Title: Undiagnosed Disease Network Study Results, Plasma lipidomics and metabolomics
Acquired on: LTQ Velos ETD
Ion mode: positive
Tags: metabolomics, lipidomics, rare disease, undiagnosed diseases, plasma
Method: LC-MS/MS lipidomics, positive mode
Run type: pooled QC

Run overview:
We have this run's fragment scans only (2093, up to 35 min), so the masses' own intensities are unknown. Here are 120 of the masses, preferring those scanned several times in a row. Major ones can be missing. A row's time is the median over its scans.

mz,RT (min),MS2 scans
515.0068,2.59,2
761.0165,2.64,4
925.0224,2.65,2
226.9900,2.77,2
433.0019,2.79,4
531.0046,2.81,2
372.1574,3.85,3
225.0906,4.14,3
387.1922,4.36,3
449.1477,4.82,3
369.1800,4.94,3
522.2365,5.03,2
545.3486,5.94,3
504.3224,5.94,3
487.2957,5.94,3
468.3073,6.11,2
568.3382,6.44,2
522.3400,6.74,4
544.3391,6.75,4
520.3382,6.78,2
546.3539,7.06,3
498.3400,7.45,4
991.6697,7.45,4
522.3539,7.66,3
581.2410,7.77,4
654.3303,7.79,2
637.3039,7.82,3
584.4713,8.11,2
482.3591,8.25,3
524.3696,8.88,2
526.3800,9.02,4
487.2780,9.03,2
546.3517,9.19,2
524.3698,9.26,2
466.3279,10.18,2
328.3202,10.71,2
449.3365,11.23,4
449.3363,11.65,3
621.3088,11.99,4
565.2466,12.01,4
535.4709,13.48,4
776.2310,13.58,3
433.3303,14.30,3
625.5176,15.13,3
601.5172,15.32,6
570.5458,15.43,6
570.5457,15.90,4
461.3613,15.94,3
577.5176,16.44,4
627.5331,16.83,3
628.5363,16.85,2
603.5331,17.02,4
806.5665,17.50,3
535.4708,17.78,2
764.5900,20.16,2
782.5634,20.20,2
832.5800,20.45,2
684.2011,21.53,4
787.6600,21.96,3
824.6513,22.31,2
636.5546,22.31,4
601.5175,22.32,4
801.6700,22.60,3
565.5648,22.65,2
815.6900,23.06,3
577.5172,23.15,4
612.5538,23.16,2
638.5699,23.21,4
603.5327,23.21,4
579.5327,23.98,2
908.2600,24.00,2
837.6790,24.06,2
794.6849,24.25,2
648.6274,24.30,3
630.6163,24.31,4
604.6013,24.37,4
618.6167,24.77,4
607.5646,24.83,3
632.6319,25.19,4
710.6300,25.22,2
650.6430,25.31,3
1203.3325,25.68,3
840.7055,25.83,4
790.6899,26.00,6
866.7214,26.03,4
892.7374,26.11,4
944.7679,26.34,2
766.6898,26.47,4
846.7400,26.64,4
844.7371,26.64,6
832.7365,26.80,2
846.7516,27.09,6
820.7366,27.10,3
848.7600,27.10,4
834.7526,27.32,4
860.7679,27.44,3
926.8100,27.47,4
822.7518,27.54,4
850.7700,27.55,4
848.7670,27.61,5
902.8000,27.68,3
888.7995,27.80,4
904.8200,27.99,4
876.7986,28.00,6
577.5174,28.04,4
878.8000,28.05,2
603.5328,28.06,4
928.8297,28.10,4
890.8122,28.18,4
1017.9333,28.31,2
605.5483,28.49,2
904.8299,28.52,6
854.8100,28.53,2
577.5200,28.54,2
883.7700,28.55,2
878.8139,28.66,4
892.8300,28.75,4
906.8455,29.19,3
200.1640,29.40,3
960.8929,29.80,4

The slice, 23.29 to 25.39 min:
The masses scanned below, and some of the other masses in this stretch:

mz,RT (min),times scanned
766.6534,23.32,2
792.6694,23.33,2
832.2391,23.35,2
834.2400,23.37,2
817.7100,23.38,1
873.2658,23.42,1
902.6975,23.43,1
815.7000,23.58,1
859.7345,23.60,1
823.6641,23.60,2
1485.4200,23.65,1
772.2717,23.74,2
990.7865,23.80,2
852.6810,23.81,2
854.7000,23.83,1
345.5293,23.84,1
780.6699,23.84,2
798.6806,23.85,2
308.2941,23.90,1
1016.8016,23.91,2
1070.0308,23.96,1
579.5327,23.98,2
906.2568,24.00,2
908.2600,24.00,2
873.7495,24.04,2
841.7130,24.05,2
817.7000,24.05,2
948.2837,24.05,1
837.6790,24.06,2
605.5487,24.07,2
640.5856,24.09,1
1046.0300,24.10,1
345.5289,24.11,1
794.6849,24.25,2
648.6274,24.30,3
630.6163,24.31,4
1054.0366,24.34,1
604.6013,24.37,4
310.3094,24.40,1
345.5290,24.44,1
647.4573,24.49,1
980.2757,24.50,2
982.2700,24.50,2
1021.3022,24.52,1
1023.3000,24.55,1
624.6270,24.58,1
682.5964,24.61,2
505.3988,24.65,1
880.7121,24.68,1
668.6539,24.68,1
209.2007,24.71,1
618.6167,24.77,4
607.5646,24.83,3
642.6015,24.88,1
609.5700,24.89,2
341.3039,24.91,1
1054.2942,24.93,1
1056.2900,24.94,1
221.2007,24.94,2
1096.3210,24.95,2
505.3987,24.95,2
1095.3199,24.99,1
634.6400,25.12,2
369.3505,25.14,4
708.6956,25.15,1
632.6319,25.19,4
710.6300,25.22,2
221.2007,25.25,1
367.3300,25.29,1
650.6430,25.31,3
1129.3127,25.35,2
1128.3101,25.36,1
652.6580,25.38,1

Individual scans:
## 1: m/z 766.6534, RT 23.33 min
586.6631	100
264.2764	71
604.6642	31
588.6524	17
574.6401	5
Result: The ion is C46H88NO7+. A better scan would help confirm this.

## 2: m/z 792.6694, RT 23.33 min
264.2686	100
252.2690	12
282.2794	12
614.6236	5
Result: Probably HexCer 42:2;O2, C48H91NO8, as [M+H-H2O]+. Estimated probability 0.82.
Assigned peaks:
252.2690 = C17H34N+
264.2686 = C18H34N+
282.2794 = C18H36NO+
614.6236 = C42H80NO+ (loss of C6H10O6)

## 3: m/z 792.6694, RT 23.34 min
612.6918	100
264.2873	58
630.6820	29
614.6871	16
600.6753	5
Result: The ion is C48H90NO7+. A better scan would help confirm this. Much of the strong signal is not assigned to this ion.

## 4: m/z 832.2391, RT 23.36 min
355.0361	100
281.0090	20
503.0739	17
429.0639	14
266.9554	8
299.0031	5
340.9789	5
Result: Reads as siloxane background ion. A better scan would help confirm this. Estimated probability 0.93.

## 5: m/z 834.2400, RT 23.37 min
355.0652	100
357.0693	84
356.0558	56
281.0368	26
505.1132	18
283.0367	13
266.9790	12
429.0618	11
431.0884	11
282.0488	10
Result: Reads as siloxane background ion. A better scan would help confirm this. Estimated probability 0.93.

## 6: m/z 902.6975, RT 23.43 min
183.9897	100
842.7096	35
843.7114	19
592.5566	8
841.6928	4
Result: Ion formula probably C54H97NO7P+. A better scan would help confirm this. Much of the strong signal is not assigned to this ion.

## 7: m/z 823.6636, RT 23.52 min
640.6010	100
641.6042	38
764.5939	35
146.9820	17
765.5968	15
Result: Ion C46H93N2NaO6P+, likely [M+Na]+ of C46H93N2O6P; structure open. Estimated probability 0.89. Likely class: Sphingolipids.
Assigned peaks:
146.9820 = C2H5NaO4P+
764.5939 = C43H84NNaO6P+ (loss of C3H9N)

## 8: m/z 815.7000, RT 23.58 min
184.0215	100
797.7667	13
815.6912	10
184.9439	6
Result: Ion formula probably C47H96N2O6P+. A better scan would help confirm this. Much of the strong signal is not assigned to this ion.

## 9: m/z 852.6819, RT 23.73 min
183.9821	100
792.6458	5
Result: Ion formula probably C50H95NO7P+. A better scan would help confirm this. Much of the strong signal is not assigned to this ion.

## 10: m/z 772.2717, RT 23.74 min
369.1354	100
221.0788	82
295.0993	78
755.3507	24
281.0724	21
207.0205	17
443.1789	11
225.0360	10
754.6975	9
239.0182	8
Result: Reads as siloxane background ion. A better scan would help confirm this. Estimated probability 0.93.

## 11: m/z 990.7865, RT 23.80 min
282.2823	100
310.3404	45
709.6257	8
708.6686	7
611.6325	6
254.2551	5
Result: Ion formula probably C59H109NO8P+. Much of the strong signal is not assigned to this ion.

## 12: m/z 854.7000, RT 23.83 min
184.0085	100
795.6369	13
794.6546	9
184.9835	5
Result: Ion formula probably C50H97NO7P+. A better scan would help confirm this.

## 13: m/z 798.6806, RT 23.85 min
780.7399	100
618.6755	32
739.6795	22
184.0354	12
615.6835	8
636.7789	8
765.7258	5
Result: Ion formula probably C47H92NO8+. A better scan would help confirm this.

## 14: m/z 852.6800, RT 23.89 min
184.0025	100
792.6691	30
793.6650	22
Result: Probably PC O-42:4, C50H94NO7P, as [M+H]+. A better scan would help confirm this. Estimated probability 0.71.

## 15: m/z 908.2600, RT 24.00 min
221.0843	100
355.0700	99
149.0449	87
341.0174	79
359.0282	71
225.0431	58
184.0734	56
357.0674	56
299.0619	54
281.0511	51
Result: Fragments with one fitting formula: 149.0449 C5H9O5+.

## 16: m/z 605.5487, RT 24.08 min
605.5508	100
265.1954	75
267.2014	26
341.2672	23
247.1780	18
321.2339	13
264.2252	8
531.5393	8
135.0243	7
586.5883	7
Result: The ion is C39H73O4+. A better scan would help confirm this.

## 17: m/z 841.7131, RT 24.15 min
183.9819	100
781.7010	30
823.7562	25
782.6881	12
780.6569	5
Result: Ion formula probably C49H98N2O6P+. A better scan would help confirm this. Much of the strong signal is not assigned to this ion.

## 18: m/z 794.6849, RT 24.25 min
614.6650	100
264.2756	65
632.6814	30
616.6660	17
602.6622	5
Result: Ion formula probably C48H92NO7+. A better scan would help confirm this.

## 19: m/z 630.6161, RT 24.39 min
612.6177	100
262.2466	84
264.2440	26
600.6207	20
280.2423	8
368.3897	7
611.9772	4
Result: Ion formula probably C42H80NO2+. A better scan would help confirm this. Much of the strong signal is not assigned to this ion.

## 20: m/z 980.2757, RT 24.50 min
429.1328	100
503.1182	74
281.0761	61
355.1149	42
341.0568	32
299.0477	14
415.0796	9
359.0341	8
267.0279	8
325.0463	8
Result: Reads as siloxane background ion. A better scan would help confirm this. Estimated probability 0.93.

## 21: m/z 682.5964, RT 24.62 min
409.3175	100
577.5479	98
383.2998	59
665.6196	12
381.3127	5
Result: The ion is C41H80NO6+. A better scan would help confirm this.

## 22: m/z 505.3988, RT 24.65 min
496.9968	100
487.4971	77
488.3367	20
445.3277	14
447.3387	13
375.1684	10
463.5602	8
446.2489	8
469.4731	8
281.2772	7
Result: Ion formula probably C30H53N2O4+. A better scan would help confirm this. Much of the strong signal is not assigned to this ion.

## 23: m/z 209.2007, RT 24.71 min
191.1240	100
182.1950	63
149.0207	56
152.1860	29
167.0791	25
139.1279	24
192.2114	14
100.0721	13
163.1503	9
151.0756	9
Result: Ion formula probably C13H25N2+. The call may need more than this one scan. Much of the strong signal is not assigned to this ion.

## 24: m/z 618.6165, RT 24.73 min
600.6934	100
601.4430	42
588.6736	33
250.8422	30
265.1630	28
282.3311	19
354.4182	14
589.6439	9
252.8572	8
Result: The ion is C41H80NO2+. A better scan would help confirm this. Much of the strong signal is not assigned to this ion.

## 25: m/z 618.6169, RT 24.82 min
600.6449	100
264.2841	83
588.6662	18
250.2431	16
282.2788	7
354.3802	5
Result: Ion formula probably C41H80NO2+. A better scan would help confirm this. Much of the strong signal is not assigned to this ion.

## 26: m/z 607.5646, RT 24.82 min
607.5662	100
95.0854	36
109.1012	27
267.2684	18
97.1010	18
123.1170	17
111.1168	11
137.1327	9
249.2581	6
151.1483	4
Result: The ion is C39H75O4+. Estimated probability 1.00. Likely class: Glycerolipids.
Assigned peaks:
95.0854 = C7H11+
97.1010 = C7H13+
109.1012 = C8H13+
111.1168 = C8H15+
123.1170 = C9H15+
137.1327 = C10H17+
151.1483 = C11H19+
249.2581 = C18H33+
267.2684 = C18H35O+
607.5662 = C39H75O4+ precursor

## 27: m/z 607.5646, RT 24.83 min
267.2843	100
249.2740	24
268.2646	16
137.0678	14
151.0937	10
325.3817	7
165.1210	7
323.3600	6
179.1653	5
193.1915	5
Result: The ion is C39H75O4+. A better scan would help confirm this. Much of the strong signal is not assigned to this ion.

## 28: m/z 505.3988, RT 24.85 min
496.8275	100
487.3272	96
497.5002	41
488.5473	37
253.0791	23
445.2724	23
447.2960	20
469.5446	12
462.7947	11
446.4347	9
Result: Ion formula probably C30H53N2O4+. A better scan would help confirm this. Much of the strong signal is not assigned to this ion.

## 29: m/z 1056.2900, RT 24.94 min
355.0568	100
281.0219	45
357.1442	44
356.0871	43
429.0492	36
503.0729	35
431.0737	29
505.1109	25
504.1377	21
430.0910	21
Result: Reads as siloxane background ion. A better scan would help confirm this. Estimated probability 0.91.

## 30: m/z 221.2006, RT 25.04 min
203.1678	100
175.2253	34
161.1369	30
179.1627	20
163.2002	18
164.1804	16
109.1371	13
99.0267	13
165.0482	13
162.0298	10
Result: Ion formula probably C14H25N2+. Much of the strong signal is not assigned to this ion.

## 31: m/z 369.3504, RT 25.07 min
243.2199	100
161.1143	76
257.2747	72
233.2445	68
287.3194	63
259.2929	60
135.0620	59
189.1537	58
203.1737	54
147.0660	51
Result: The ion is C27H45+. A better scan would help confirm this. Much of the strong signal is not assigned to this ion.

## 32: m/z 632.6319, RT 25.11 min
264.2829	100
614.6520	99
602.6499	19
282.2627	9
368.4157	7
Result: Ion formula probably C42H82NO2+. A better scan would help confirm this. Much of the strong signal is not assigned to this ion.

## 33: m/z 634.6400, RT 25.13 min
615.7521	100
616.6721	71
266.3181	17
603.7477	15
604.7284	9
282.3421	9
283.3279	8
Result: Ion formula probably C42H82NO2+. What was isolated is the M+2 isotope of that ion.

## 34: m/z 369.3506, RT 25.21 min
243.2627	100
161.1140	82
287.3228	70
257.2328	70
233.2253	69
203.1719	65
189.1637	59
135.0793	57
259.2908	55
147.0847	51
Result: The ion is C27H45+. A better scan would help confirm this. Much of the strong signal is not assigned to this ion.

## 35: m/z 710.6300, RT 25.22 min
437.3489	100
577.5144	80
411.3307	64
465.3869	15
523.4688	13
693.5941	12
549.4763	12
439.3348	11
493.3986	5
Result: The ion is C43H84NO6+. A better scan would help confirm this.

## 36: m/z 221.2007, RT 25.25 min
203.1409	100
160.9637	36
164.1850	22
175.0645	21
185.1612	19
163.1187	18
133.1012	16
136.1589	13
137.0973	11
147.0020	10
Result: Fragments with one fitting formula: 133.1012 C10H13+.

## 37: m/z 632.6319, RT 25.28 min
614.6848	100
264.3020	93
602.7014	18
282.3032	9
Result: Ion formula probably C42H82NO2+. A better scan would help confirm this. Much of the strong signal is not assigned to this ion.

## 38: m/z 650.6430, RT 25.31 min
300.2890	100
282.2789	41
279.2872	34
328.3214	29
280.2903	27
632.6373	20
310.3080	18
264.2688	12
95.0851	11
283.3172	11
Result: Probably Cer 42:1;O2, C42H83NO3, as [M+H]+. A better scan would help confirm this. Estimated probability 0.77.
Assigned peaks:
95.0851 = C7H11+
264.2688 = C18H34N+
282.2789 = C18H36NO+
300.2890 = C18H38NO2+
328.3214 = C20H42NO2+

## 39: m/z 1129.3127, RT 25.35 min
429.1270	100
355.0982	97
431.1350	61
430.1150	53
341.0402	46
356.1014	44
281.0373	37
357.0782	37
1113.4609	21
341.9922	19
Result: Reads as siloxane background ion. A better scan would help confirm this. Estimated probability 0.93.

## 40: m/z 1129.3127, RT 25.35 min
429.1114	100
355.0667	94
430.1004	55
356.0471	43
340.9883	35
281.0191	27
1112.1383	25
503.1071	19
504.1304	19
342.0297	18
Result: Reads as siloxane background ion. A better scan would help confirm this. Estimated probability 0.93.

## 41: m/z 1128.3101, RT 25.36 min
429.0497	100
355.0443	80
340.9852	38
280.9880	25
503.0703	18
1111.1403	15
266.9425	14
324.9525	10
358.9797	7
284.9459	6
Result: Reads as siloxane background ion. A better scan would help confirm this. Estimated probability 0.93.

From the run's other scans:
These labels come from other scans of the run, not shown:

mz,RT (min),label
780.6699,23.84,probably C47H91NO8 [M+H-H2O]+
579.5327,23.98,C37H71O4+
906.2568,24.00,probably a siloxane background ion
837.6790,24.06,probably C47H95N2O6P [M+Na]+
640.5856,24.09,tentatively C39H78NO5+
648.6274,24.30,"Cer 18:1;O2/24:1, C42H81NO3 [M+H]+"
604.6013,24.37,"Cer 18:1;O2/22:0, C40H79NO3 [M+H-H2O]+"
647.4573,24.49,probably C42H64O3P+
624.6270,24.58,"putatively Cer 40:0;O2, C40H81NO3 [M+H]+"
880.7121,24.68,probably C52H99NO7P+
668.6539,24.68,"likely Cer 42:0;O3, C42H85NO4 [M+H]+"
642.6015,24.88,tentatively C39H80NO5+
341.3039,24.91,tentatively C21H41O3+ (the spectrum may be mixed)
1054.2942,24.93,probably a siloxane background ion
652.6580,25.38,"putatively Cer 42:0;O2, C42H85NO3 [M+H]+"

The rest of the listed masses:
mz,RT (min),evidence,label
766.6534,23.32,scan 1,probably C46H88NO7+
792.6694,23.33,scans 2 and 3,"likely HexCer 42:2;O2, C48H91NO8 [M+H-H2O]+"
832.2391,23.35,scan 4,probably a siloxane background ion
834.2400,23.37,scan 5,probably a siloxane background ion
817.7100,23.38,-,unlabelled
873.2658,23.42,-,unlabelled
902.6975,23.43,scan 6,tentatively C54H97NO7P+ (the spectrum may be mixed)
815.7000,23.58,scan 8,tentatively C47H96N2O6P+ (the spectrum may be mixed)
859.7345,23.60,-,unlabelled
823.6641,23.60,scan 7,probably C46H93N2O6P [M+Na]+
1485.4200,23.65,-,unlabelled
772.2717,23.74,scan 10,probably a siloxane background ion
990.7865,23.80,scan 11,tentatively C59H109NO8P+ (the spectrum may be mixed)
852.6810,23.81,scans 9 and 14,"likely PC O-42:4, C50H94NO7P [M+H]+"
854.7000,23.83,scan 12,tentatively C50H97NO7P+
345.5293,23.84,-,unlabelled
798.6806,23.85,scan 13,tentatively C47H92NO8+
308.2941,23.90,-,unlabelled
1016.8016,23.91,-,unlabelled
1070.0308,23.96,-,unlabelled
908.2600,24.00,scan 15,unlabelled
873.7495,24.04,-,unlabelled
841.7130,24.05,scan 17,tentatively C49H98N2O6P+ (the spectrum may be mixed)
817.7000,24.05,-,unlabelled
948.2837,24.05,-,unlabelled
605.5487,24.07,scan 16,probably C39H73O4+
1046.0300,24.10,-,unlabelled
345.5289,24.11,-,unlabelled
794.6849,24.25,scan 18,tentatively C48H92NO7+
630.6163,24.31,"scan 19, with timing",probably [M+H-H2O]+ of the molecule that gives 648.6274 (Cer 18:1;O2/24:1)
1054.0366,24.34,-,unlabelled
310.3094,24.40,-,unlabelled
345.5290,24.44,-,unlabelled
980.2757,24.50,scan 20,probably a siloxane background ion
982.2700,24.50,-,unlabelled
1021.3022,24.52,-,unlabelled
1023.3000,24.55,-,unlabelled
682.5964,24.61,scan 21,probably C41H80NO6+
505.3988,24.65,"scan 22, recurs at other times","tentatively C30H53N2O4+ (the spectrum may be mixed) (perhaps background, or a peak's tail)"
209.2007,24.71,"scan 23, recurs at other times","tentatively C13H25N2+ (the spectrum may be mixed) (perhaps background, or a peak's tail)"
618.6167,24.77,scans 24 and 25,probably C41H80NO2+ (the spectrum may be mixed)
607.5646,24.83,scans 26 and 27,C39H75O4+
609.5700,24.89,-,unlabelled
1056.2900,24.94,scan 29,probably a siloxane background ion
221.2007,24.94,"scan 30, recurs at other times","tentatively C14H25N2+ (the spectrum may be mixed) (perhaps background, or a peak's tail)"
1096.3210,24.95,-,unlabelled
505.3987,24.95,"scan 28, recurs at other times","tentatively C30H53N2O4+ (the spectrum may be mixed) (perhaps background, or a peak's tail)"
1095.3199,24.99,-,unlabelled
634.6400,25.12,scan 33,perhaps an isotope peak of C42H82NO2+
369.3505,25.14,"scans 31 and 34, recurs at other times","probably C27H45+ (the spectrum may be mixed) (perhaps background, or a peak's tail)"
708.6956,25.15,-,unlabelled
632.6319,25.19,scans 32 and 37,tentatively C42H82NO2+ (the spectrum may be mixed)
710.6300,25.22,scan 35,probably C43H84NO6+
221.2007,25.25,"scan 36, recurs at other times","unlabelled (perhaps background, or a peak's tail)"
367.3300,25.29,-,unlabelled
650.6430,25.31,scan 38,"likely Cer 42:1;O2, C42H83NO3 [M+H]+"
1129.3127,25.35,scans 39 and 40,probably a siloxane background ion
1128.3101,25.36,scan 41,probably a siloxane background ion

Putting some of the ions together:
- At 24.30 min, 2 masses probably come from one molecule, Cer 18:1;O2/24:1 (C42H81NO3): 648.6274 [M+H]+ and 630.6163 [M+H-H2O]+.